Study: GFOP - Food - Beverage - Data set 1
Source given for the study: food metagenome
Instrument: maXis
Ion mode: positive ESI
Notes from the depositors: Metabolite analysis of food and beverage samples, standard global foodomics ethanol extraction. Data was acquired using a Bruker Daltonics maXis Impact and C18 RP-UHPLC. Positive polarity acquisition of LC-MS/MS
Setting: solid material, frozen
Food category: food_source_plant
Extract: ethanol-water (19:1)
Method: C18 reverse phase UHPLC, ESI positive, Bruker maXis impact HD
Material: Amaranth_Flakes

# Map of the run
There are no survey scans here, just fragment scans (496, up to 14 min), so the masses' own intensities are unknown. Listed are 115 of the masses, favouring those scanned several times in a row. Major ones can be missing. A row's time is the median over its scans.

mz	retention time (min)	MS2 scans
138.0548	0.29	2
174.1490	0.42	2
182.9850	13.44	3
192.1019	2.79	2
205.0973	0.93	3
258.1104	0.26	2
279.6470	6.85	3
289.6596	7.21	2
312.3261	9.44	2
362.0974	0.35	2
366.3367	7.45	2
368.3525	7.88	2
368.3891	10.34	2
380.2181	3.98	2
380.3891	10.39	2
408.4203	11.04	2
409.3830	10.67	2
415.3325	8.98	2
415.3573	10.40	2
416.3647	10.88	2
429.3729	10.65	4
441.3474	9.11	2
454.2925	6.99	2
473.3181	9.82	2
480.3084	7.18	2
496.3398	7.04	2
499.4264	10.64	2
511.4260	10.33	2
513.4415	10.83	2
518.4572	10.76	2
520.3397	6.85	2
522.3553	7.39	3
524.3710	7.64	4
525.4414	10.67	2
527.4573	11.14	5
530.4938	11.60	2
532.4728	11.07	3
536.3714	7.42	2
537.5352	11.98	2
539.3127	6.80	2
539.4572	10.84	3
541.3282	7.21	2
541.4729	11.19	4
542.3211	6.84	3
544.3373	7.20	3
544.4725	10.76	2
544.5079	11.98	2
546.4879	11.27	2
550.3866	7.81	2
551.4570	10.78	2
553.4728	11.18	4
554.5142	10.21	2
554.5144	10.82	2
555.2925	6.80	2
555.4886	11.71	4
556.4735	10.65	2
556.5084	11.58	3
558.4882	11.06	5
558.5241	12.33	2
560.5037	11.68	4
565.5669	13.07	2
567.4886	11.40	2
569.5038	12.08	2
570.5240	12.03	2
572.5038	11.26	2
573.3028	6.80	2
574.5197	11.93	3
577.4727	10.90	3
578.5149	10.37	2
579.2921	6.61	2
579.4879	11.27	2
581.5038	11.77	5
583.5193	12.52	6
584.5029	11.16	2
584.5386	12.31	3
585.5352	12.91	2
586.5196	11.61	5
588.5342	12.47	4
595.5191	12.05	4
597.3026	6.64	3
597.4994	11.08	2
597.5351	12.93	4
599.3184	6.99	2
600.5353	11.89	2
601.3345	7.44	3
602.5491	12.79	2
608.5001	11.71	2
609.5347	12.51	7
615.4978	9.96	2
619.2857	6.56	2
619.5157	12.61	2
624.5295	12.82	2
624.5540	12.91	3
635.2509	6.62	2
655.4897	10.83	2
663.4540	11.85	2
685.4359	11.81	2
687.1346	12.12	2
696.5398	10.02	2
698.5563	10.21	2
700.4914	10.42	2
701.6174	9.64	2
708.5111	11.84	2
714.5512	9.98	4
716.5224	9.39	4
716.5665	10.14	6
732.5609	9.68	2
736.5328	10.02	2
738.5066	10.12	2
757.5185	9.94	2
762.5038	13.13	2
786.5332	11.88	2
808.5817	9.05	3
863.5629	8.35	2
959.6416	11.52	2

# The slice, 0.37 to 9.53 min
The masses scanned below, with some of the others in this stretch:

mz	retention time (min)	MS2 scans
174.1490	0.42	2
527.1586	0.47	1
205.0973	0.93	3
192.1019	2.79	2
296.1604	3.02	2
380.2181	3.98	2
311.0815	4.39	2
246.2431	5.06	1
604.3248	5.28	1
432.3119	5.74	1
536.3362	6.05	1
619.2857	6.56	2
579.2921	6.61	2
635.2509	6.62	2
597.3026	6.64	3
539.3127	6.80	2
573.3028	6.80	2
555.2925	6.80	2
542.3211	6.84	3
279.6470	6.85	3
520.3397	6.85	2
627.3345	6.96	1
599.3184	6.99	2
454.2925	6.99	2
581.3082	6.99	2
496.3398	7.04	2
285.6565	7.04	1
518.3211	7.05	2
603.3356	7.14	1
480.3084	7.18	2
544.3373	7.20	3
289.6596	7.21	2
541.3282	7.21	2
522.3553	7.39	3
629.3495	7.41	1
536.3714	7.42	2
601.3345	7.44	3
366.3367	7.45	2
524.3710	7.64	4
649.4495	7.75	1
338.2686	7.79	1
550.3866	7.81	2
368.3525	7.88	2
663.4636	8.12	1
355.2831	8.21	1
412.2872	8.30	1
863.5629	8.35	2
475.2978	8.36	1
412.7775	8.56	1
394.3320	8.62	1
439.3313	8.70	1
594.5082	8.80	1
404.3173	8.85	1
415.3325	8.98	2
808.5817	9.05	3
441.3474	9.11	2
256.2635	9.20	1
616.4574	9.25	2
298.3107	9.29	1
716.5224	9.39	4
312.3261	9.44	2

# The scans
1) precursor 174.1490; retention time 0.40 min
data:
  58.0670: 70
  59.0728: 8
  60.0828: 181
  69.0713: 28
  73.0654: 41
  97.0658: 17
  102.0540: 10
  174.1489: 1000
Best ion formula, uncertain: C9H20NO2+. The call may need more than this one scan.

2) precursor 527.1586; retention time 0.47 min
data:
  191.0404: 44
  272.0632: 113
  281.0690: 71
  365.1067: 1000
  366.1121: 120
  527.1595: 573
Ion C18H32NaO16+, likely [M+Na]+ of C18H32O16; structure open. Class: Organooxygen compounds.
Possible structures for C18H32O16 [M+Na]+ (probability):
- Melezitose, OCC1OC(OC2C(O)C(CO)OC2(CO)OC2OC(CO)C(O)C(O)C2O)C(O)C(O)C1O: 0.32
- not listed: 0.68

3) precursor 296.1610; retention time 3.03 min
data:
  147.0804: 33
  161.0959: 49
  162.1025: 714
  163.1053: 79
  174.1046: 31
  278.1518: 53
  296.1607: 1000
Ion C14H22N3O4+, likely [M+H]+ of C14H21N3O4; structure open.
Possible structures for C14H21N3O4 [M+H]+ (probability):
- Cc1cc2nc(N)n(CC(O)C(O)C(O)CO)c2cc1C (in silico): 0.19
- not listed: 0.81
Assigned peaks:
- m/z 147.0804 C10H11O+
- m/z 161.0959 C11H13O+
- m/z 162.1025 C9H12N3+
- m/z 296.1607 precursor

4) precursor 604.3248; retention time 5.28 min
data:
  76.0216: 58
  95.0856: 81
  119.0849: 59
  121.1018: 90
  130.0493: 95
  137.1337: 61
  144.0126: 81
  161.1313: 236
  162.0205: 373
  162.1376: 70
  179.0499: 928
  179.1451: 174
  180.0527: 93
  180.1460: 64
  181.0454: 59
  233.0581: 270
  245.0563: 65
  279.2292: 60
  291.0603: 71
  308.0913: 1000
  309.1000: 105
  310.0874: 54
Best ion formula, uncertain: C28H50N3O9S+. Class: Carboxylic acids and derivatives.
Assigned peaks:
- m/z 76.0216 C2H6NS+
- m/z 95.0856 C7H11+
- m/z 119.0849 C9H11+
- m/z 121.1018 C9H13+
- m/z 130.0493 C5H8NO3+
- m/z 179.0499 C13H7O+
- m/z 181.0454 C4H9N2O6+
- m/z 291.0603 C13H11N2O6+
- m/z 309.1000 C12H21O7S+

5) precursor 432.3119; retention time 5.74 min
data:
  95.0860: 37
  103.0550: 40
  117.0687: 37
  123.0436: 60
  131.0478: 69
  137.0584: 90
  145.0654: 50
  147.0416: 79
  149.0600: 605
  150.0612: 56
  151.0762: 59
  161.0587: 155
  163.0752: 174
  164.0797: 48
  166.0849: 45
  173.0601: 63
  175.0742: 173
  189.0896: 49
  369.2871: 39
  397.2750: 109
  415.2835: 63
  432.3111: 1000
Best ion formula, uncertain: C26H42NO4+.
Assigned peaks:
- m/z 95.0860 C7H11+
- m/z 103.0550 C8H7+
- m/z 123.0436 C7H7O2+
- m/z 145.0654 C10H9O+
- m/z 149.0600 C9H9O2+
- m/z 151.0762 C9H11O2+
- m/z 161.0587 C10H9O2+
- m/z 163.0752 C10H11O2+
- m/z 173.0601 C11H9O2+
- m/z 175.0742 C11H11O2+
- m/z 397.2750 C26H37O3+ (H2O + NH3 lost)
- m/z 415.2835 C26H39O4+ (NH3 lost)
- m/z 432.3111 precursor

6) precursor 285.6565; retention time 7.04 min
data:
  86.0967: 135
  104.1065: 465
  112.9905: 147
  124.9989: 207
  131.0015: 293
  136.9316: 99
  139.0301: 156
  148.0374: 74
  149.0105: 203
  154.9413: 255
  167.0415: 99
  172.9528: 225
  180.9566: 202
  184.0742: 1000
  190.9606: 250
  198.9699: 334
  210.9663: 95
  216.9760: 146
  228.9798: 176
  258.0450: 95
Formula: undetermined. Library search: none.

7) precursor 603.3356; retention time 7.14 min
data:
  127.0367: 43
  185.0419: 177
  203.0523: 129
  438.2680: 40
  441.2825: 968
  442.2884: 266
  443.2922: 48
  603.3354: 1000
Ion C28H52NaO12+, likely [M+Na]+ of C28H52O12; structure open.
Assigned peaks:
- m/z 127.0367 C4H8NaO3+
- m/z 185.0419 C6H10NaO5+
- m/z 203.0523 C6H12NaO6+
- m/z 441.2825 C22H42NaO7+
- m/z 603.3354 precursor

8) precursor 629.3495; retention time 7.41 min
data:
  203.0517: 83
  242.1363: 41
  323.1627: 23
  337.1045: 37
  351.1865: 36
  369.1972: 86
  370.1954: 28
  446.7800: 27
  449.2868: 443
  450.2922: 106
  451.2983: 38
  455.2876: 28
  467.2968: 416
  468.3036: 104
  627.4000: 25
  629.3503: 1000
Ion C30H54NaO12+, likely [M+Na]+ of C30H54O12; structure open.
Possible structures for C30H54O12 [M+Na]+ (probability):
- CCCCCCCCC=CCCCCCCCC(=O)OCC1OC(CO)(OC2OC(CO)C(O)C(O)C2O)C(O)C1O: 0.08
- CCCCCCCCC=CCCCCCCCC(=O)OC1C(O)C(CO)OC1(CO)OC1OC(CO)C(O)C(O)C1O: 0.07
- CCCCCCCCC=CCCCCCCCC(=O)OCC1OC(OC2OC(CO)C(O)C(O)C2O)C(O)C(O)C1O: 0.06
- CCCCCCCCC=CCCCCCCCC(=O)OCC1(OC2OC(CO)C(O)C(O)C2O)OC(CO)C(O)C1O: 0.03
- not listed: 0.76
Assigned peaks:
- m/z 203.0517 C6H12NaO6+
- m/z 449.2868 C24H42NaO6+
- m/z 467.2968 C24H44NaO7+
- m/z 629.3503 precursor

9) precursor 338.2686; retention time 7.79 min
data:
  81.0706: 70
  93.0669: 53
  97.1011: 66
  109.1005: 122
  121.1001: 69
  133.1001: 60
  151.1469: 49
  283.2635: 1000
Ion formula C20H36NO3+; adduct and structure open.
Assigned peaks:
- m/z 81.0706 C6H9+
- m/z 97.1011 C7H13+
- m/z 109.1005 C8H13+
- m/z 121.1001 C9H13+
- m/z 133.1001 C10H13+
- m/z 283.2635 C18H35O2+ (C2HNO lost)

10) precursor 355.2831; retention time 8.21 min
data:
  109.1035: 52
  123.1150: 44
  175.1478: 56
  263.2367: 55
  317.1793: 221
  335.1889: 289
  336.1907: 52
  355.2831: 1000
Best ion formula, uncertain: C21H39O4+. A better scan would help confirm this.

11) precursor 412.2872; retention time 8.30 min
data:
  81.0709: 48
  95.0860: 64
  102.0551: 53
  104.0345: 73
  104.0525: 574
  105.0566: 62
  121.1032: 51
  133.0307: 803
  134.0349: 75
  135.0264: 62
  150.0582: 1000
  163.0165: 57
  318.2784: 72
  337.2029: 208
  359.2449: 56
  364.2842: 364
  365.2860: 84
A weak lead: FA 18:2 amide of methionine, C23H41NO3S, [M+H]+.
Assigned peaks:
- m/z 95.0860 C7H11+
- m/z 102.0551 C4H8NO2+
- m/z 104.0345 C3H6NO3+
- m/z 104.0525 C4H10NS+
- m/z 133.0307 C5H9O2S+
- m/z 135.0264 C8H7S+
- m/z 150.0582 C5H12NO2S+
- m/z 318.2784 C21H36NO+ (C2H6O2S lost)
- m/z 364.2842 C22H38NO3+ (CH4S lost)

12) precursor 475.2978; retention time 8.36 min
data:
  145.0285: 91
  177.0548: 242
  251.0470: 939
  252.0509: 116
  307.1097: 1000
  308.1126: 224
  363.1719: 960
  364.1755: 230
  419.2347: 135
Tentatively bis(2,4-ditert-butylphenyl) hydrogen phosphate, CC(C)(C)c1ccc(OP(=O)(O)Oc2ccc(C(C)(C)C)cc2C(C)(C)C)c(C(C)(C)C)c1 (C28H43O4P, [M+H]+).
Possible structures for C28H43O4P [M+H]+ (probability):
- bis(2,4-ditert-butylphenyl) hydrogen phosphate, CC(C)(C)c1ccc(OP(=O)(O)Oc2ccc(C(C)(C)C)cc2C(C)(C)C)c(C(C)(C)C)c1: 0.55
- not listed: 0.45
Assigned peaks:
- m/z 251.0470 C12H12O4P+
- m/z 307.1097 C16H20O4P+
- m/z 363.1719 C20H28O4P+
- m/z 419.2347 C24H36O4P+ (C4H8 lost)

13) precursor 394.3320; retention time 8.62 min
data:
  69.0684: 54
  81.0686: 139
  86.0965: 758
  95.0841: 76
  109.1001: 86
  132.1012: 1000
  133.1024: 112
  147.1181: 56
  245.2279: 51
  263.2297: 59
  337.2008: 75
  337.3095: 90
Probably FA 18:2 amide of leucine, C24H43NO3, as [M+H]+. A better scan would help confirm this.
Assigned peaks:
- m/z 86.0965 C5H12N+
- m/z 109.1001 C8H13+
- m/z 132.1012 C6H14NO2+
- m/z 337.3095 C22H41O2+ (C2H3NO lost)

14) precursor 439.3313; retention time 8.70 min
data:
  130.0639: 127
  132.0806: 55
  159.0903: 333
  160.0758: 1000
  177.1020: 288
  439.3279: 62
A weak lead: FA 18:2 amide of serotonin, C28H42N2O2, [M+H]+.
Assigned peaks:
- m/z 132.0806 C9H10N+
- m/z 160.0758 C10H10NO+
- m/z 177.1020 C10H13N2O+
- m/z 439.3279 precursor

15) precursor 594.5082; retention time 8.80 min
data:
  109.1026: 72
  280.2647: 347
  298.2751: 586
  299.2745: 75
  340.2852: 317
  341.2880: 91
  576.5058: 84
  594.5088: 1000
Ion formula C36H68NO5+; adduct and structure open.
Assigned peaks:
- m/z 298.2751 C18H36NO2+
- m/z 340.2852 C20H38NO3+
- m/z 594.5088 precursor

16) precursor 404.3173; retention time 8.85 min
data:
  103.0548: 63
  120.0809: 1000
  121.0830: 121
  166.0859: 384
[M+H]+ of C25H41NO3; probably Phe-C16:0, CCCCCCCCCCCCCCCC(=O)NC(Cc1ccccc1)C(=O)O or a near isomer. Class: Carboxylic acids and derivatives.
Assigned peaks:
- m/z 103.0548 C8H7+
- m/z 120.0809 C8H10N+
- m/z 166.0859 C9H12NO2+

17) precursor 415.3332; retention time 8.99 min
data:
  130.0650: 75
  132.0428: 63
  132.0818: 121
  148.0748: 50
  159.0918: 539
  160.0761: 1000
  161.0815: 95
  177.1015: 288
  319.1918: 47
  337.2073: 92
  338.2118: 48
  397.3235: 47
[M+H]+ of C26H42N2O2; a weak lead is C16 0 N-Acyl Serotonin, CCCCCCCCCCCCCCCC(=O)NCCc1c[nH]c2ccc(O)cc12 or something close to it. Class: Indoles and derivatives.
Assigned peaks:
- m/z 130.0650 C9H8N+
- m/z 148.0748 C9H10NO+
- m/z 159.0918 C10H11N2+
- m/z 160.0761 C10H10NO+
- m/z 177.1015 C10H13N2O+

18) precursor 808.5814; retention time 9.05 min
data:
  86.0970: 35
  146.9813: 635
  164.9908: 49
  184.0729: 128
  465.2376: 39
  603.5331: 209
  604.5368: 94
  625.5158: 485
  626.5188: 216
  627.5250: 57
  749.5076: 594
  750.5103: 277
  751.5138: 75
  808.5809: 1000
Ion C44H84NNaO8P+, likely [M+Na]+ of C44H84NO8P; structure open. Class: Glycerophospholipids.
Assigned peaks:
- m/z 86.0970 C5H12N+
- m/z 146.9813 C2H5NaO4P+
- m/z 465.2376 C23H39NaO6P+
- m/z 749.5076 C41H75NaO8P+ (C3H9N lost)
- m/z 808.5809 precursor

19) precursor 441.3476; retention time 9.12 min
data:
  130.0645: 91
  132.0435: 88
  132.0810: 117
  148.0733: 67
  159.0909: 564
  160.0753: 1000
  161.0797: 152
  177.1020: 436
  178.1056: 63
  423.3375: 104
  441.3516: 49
Level 3: C28H44N2O2 | [M+H]+ | FA 18:1 amide of serotonin or isomer. Belongs to N-acyl amide.
Assigned peaks:
- m/z 130.0645 C9H8N+
- m/z 132.0435 C8H6NO+
- m/z 132.0810 C9H10N+
- m/z 159.0909 C10H11N2+
- m/z 160.0753 C10H10NO+
- m/z 177.1020 C10H13N2O+
- m/z 423.3375 C28H43N2O+ (H2O lost)
- m/z 441.3516 precursor

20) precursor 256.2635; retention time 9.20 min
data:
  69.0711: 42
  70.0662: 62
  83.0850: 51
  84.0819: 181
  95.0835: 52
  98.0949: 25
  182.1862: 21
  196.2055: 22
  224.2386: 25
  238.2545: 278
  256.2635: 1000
Ion formula C16H34NO+; adduct and structure open. A better scan would help confirm this.

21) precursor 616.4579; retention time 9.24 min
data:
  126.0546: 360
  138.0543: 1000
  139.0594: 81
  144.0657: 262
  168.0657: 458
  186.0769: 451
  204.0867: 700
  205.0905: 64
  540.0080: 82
Ion C37H62NO6+, likely [M+H]+ of C37H61NO6; structure open.
Assigned peaks:
- m/z 126.0546 C6H8NO2+
- m/z 138.0543 C7H8NO2+
- m/z 144.0657 C6H10NO3+
- m/z 168.0657 C8H10NO3+
- m/z 186.0769 C8H12NO4+
- m/z 204.0867 C8H14NO5+

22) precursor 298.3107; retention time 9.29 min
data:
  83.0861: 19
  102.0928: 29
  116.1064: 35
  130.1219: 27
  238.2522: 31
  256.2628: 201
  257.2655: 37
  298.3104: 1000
Ion C19H40NO+, likely [M+H]+ of C19H39NO; structure open.
Assigned peaks:
- m/z 83.0861 C6H11+
- m/z 116.1064 C6H14NO+
- m/z 130.1219 C7H16NO+
- m/z 238.2522 C16H32N+ (C3H8O lost)
- m/z 256.2628 C16H34NO+ (C3H6 lost)
- m/z 298.3104 precursor

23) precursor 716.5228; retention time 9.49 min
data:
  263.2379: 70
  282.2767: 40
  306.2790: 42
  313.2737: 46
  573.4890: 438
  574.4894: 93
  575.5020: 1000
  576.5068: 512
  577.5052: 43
Fragments are those of a phosphatidylethanolamine. Mass fits PE 34:2, C39H74NO8P, as [M+H]+. Sum composition; the individual chains are not resolved.
Assigned peaks:
- m/z 263.2379 C18H31O+
- m/z 306.2790 C20H36NO+
- m/z 313.2737 C19H37O3+
- m/z 573.4890 C37H65O4+
- m/z 575.5020 C37H67O4+

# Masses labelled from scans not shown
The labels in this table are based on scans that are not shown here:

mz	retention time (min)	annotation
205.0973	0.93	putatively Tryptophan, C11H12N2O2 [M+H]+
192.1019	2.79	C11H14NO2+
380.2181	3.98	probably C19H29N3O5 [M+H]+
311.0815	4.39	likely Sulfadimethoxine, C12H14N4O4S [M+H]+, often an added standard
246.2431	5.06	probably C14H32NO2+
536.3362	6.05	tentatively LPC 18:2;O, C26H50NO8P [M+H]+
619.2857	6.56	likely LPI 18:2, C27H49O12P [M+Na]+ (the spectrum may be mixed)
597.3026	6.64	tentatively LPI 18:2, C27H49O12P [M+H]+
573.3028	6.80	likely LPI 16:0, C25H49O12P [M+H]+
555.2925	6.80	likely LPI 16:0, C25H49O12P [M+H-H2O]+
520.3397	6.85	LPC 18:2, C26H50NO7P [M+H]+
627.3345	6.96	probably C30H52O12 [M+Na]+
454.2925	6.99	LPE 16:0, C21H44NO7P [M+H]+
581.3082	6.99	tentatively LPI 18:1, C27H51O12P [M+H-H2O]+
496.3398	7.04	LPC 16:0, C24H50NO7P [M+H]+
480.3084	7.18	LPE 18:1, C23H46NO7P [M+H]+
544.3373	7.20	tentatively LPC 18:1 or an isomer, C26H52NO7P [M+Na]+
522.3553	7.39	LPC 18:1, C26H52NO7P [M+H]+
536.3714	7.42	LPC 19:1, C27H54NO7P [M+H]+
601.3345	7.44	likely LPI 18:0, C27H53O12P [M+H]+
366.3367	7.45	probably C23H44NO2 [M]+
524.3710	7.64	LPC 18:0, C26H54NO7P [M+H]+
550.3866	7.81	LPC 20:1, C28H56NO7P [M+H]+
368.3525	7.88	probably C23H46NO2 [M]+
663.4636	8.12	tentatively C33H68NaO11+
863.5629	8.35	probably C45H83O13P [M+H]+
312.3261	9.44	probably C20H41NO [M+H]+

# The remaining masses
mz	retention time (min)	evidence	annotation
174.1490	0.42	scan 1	tentatively C9H20NO2+
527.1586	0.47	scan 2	probably C18H32O16 [M+Na]+
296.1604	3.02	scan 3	probably C14H21N3O4 [M+H]+
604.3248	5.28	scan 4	tentatively C28H50N3O9S+
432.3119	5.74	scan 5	tentatively C26H42NO4+
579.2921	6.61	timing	probably [M+H-H2O]+ of the molecule that gives 597.3026 (tentatively LPI 18:2)
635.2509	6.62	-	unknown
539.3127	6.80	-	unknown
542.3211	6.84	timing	probably [M+Na]+ of the molecule that gives 520.3397 (LPC 18:2)
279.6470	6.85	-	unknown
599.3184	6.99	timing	probably [M+H]+ of the molecule that gives 581.3082 (tentatively LPI 18:1)
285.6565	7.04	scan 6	unknown
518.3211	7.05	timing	probably [M+Na]+ of the molecule that gives 496.3398 (LPC 16:0)
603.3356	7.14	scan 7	probably C28H52O12 [M+Na]+
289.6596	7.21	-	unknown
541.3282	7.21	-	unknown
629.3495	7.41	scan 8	probably C30H54O12 [M+Na]+
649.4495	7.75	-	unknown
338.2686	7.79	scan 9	C20H36NO3+
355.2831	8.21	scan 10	tentatively C21H39O4+
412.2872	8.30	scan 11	tentatively FA 18:2 amide of methionine, C23H41NO3S [M+H]+
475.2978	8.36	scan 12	tentatively bis(2,4-ditert-butylphenyl) hydrogen phosphate, C28H43O4P [M+H]+, usually a lab contaminant
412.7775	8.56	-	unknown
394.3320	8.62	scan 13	likely FA 18:2 amide of leucine, C24H43NO3 [M+H]+
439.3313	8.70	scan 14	tentatively FA 18:2 amide of serotonin, C28H42N2O2 [M+H]+
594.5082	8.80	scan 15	C36H68NO5+
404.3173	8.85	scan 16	likely Phe-C16:0 or an isomer, C25H41NO3 [M+H]+
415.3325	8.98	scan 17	tentatively C16 0 N-Acyl Serotonin or an isomer, C26H42N2O2 [M+H]+
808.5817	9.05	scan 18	probably C44H84NO8P [M+Na]+
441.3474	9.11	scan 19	tentatively FA 18:1 amide of serotonin or an isomer, C28H44N2O2 [M+H]+
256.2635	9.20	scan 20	probably C16H34NO+
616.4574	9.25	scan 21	probably C37H61NO6 [M+H]+
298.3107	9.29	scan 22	probably C19H39NO [M+H]+
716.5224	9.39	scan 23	PE 34:2, C39H74NO8P [M+H]+

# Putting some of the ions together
- At 6.64 min, 2 masses probably come from one molecule, tentatively LPI 18:2 (C27H49O12P): 597.3026 [M+H]+ and 579.2921 [M+H-H2O]+.
- At 6.85 min, 2 masses probably come from one molecule, LPC 18:2 (C26H50NO7P): 520.3397 [M+H]+ and 542.3211 [M+Na]+.
- At 6.99 min, 2 masses probably come from one molecule, tentatively LPI 18:1 (C27H51O12P): 581.3082 [M+H-H2O]+ and 599.3184 [M+H]+.
- At 7.04 min, 2 masses probably come from one molecule, LPC 16:0 (C24H50NO7P): 496.3398 [M+H]+ and 518.3211 [M+Na]+.